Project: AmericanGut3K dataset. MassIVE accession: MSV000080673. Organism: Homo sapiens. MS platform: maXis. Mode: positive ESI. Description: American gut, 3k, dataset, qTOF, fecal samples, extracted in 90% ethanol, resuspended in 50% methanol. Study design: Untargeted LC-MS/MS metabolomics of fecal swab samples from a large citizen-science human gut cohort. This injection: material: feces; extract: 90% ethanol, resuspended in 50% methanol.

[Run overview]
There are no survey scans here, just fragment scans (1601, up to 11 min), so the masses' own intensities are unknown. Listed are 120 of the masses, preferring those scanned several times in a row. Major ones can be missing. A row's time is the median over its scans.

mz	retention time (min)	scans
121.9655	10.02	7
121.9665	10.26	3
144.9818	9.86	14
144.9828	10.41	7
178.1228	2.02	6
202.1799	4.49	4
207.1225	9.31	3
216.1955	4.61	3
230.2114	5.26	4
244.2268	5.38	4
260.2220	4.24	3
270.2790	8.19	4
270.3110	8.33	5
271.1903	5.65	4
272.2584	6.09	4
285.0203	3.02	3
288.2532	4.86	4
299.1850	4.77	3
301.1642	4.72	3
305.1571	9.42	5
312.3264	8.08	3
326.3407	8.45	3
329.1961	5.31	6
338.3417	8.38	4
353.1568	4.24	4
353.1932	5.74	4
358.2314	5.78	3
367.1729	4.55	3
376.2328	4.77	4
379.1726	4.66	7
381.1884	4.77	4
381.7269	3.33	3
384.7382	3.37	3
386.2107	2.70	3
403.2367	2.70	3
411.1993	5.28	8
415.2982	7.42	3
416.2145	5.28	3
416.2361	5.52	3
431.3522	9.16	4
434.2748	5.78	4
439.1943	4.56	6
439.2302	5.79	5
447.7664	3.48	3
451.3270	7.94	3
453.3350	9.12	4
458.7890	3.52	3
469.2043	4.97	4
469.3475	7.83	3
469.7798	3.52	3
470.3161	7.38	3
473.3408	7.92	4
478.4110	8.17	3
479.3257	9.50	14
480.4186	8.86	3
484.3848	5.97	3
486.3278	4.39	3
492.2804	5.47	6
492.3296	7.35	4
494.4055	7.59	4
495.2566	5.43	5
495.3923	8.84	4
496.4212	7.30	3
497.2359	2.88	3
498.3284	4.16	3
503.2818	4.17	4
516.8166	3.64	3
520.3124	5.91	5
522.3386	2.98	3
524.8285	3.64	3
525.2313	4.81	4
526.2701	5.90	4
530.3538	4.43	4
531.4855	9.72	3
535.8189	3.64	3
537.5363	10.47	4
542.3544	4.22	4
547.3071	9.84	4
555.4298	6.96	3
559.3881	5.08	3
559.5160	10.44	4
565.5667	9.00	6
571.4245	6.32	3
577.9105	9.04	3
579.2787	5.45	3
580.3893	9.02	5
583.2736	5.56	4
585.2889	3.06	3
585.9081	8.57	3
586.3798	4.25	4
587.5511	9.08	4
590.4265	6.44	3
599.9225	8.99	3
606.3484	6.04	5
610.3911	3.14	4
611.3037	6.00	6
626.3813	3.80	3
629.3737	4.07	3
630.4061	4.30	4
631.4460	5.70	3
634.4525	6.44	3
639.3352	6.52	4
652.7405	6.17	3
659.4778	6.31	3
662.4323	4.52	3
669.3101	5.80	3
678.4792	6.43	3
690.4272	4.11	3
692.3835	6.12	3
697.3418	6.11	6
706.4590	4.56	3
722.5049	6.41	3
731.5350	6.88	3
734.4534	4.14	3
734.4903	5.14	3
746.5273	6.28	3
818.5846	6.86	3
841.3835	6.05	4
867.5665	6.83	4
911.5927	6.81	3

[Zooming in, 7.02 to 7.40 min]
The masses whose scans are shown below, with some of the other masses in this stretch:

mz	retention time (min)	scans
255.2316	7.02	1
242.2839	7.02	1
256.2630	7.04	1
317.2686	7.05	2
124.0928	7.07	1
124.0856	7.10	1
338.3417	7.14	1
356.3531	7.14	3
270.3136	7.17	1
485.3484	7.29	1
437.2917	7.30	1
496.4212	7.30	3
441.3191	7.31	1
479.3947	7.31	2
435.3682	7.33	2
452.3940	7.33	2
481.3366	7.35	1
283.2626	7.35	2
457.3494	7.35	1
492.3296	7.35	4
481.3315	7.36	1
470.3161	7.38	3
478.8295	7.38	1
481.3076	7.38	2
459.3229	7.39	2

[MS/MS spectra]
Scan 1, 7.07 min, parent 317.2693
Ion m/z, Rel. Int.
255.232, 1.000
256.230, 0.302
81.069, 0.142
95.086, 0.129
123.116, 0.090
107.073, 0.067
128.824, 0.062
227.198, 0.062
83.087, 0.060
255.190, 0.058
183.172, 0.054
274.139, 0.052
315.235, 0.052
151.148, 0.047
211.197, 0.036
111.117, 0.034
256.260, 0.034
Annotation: C18H37O4+; most likely C18H36O4 as [M+H]+. No structure assigned. Estimated probability 0.90.
Structure candidates for C18H36O4 [M+H]+, most likely first:
  2-(2-hydroxyethoxy)ethyl tetradecanoate, CCCCCCCCCCCCCC(=O)OCCOCCO (0.39)
  something else (0.61)

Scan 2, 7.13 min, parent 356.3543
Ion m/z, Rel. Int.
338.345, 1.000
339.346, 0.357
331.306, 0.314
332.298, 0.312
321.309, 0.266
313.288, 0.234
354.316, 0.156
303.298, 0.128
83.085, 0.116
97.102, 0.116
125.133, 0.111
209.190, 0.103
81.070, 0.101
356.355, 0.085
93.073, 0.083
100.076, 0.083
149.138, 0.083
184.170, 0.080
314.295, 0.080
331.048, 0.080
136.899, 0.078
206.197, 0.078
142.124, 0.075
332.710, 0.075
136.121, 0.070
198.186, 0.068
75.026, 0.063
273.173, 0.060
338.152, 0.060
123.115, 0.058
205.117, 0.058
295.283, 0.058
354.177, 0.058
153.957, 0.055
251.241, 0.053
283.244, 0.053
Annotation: Ion formula C22H46NO2+; adduct and structure open. This scan alone may not settle the call. Some main peaks are unassigned, so the spectrum may be mixed.

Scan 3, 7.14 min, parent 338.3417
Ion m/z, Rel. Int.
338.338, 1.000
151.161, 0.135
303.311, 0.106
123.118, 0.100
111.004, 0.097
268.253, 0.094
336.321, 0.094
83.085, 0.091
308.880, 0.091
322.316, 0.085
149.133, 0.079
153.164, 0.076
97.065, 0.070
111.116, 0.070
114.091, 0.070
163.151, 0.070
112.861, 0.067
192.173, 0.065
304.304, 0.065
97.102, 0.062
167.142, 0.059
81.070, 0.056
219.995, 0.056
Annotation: Ion formula C22H44NO+; adduct and structure open. This scan alone may not settle the call.

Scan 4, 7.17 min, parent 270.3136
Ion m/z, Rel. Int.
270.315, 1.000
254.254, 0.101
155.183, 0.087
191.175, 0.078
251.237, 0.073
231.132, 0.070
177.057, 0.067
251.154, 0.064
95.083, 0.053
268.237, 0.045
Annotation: Ion formula probably C18H40N+. This scan alone may not settle the call.

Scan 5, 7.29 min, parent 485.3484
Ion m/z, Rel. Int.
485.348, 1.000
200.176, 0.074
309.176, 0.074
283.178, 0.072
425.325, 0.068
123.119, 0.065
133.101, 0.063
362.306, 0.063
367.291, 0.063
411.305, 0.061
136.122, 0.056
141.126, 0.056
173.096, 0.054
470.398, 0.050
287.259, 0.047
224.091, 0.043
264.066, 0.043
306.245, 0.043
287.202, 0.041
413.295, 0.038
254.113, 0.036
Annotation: Ion formula probably C27H49O7+. This scan alone may not settle the call.

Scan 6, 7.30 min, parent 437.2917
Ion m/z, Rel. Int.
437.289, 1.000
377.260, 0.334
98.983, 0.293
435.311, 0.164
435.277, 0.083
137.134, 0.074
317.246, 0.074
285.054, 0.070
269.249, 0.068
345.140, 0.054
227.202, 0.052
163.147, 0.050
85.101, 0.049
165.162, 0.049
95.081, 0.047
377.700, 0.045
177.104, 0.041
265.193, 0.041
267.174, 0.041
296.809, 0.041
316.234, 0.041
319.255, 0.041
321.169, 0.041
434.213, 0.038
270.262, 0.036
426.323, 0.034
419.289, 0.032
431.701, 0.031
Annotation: Ion formula probably C25H41O6+. This scan alone may not settle the call.

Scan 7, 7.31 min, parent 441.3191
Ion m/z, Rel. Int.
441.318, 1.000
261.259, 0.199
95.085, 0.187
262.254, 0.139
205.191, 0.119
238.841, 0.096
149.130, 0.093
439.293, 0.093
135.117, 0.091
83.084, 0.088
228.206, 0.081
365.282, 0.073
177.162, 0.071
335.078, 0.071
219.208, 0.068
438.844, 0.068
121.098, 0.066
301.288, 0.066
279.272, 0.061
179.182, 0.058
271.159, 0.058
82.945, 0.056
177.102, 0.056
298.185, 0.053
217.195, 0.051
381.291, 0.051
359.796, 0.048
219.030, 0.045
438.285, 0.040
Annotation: Ion formula probably C25H45O6+. This scan alone may not settle the call.

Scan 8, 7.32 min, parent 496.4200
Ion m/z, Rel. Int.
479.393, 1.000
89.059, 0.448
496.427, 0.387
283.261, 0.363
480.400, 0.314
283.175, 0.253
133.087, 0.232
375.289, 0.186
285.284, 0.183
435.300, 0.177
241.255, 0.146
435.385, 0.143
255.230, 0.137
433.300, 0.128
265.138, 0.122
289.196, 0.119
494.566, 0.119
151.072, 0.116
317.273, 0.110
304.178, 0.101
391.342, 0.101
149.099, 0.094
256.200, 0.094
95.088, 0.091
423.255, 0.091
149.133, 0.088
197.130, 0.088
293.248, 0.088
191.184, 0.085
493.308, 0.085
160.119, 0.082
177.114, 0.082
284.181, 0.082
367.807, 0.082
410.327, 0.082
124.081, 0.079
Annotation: Ion formula probably C26H58NO7+.

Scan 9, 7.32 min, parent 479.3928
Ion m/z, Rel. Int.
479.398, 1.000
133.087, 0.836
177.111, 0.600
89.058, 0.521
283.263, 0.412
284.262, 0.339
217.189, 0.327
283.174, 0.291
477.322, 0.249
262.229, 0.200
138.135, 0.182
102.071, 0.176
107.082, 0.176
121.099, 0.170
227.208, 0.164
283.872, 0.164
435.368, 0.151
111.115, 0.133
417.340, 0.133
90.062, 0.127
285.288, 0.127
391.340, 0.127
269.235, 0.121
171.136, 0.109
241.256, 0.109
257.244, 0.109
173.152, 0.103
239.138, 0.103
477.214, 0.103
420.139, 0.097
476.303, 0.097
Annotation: C26H55O7+; most likely C26H54O7 as [M+H]+. No structure assigned.

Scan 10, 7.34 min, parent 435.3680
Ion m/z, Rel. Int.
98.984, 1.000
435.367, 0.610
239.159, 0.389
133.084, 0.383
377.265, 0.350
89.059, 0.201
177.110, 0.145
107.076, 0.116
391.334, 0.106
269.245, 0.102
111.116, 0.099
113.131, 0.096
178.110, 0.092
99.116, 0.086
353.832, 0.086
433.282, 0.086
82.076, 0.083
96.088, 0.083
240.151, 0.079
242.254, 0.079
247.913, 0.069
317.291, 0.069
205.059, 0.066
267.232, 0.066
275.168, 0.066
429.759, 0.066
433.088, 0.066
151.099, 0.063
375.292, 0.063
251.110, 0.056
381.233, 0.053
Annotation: Ion formula probably C24H51O6+. This scan alone may not settle the call. Some main peaks are unassigned, so the spectrum may be mixed.

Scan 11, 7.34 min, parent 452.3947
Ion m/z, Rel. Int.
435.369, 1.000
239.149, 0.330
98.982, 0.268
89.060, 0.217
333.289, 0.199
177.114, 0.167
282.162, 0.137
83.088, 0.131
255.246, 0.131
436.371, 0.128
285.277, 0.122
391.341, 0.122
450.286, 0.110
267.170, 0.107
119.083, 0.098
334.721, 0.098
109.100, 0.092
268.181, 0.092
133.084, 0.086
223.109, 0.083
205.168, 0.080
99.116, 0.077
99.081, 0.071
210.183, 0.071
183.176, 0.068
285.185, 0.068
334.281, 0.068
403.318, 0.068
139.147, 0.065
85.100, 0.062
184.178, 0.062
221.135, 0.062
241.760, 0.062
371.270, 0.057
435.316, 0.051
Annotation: C24H54NO6+; most likely C24H50O6 as [M+NH4]+. No structure assigned. Estimated probability 0.91. Class: Organooxygen compounds. This scan alone may not settle the call.
Structure candidates for C24H50O6 [M+NH4]+, most likely first:
  CCCCCCCCCCCCCCOCCOCCOCCOCCOCCO (0.47)
  something else (0.53)

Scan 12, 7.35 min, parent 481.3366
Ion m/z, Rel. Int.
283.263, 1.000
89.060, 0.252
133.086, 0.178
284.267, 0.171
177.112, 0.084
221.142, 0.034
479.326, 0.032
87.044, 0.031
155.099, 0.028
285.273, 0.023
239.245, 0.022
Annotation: Ranked ion formulas (unconfirmed): C24H49O9+, score 0.57. The first would be C24H48O9 as [M+H]+. Small ions: 89.060 C4H9O2+. Often a marker: 89.060 (polyethylene glycol unit); isomers are possible.

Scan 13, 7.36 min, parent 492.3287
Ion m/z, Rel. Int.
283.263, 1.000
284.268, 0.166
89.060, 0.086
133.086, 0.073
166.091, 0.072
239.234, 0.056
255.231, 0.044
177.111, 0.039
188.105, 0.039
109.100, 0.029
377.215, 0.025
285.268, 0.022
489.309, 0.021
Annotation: Ion formula probably C28H46NO6+. This scan alone may not settle the call. Estimated probability 0.71.

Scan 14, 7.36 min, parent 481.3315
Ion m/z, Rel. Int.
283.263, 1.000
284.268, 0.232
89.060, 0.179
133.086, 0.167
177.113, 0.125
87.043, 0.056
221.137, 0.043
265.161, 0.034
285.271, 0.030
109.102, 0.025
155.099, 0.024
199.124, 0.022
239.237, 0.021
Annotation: Small ions: 89.060 C4H9O2+, 87.043 C4H7O2+. Often a marker: 89.060 (polyethylene glycol unit); isomers are possible.

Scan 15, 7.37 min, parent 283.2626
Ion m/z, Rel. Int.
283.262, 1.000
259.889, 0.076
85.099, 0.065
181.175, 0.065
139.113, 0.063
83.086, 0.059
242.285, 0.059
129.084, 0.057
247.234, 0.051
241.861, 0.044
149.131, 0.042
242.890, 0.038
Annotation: Ion formula C18H35O2+; adduct and structure open. This scan alone may not settle the call.

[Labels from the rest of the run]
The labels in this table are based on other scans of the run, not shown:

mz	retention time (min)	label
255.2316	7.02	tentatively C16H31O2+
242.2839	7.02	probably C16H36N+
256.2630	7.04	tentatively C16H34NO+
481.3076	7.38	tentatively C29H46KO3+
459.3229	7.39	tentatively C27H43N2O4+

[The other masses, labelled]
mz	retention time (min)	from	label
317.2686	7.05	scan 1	probably C18H36O4 [M+H]+
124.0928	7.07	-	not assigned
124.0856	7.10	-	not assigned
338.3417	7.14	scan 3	probably C22H44NO+
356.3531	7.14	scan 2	probably C22H46NO2+ (the spectrum may be mixed)
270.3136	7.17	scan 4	tentatively C18H40N+
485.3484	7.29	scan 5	tentatively C27H49O7+
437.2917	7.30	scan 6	tentatively C25H41O6+
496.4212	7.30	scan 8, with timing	probably [M+NH4]+ of the molecule that gives 479.3947 (C26H54O7)
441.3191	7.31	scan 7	tentatively C25H45O6+
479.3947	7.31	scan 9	probably C26H54O7 [M+H]+
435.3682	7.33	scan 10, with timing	probably [M+H]+ of the molecule that gives 452.3940 (C24H50O6)
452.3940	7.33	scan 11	probably C24H50O6 [M+NH4]+
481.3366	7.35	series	probably a PEG-type polymer or detergent, one of a series 44.026 Da apart in neutral mass
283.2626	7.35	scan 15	probably C18H35O2+
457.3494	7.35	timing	probably [M+Na]+ of the molecule that gives 452.3940 (C24H50O6)
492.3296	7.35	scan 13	tentatively C28H46NO6+
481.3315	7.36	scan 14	not assigned
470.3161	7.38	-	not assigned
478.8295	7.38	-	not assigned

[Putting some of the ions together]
- At 7.31 min, 2 masses probably come from one molecule, C26H54O7: 479.3947 [M+H]+ and 496.4212 [M+NH4]+.
- At 7.33 min, 3 masses probably come from one molecule, C24H50O6: 452.3940 [M+NH4]+, 435.3682 [M+H]+ and 457.3494 [M+Na]+.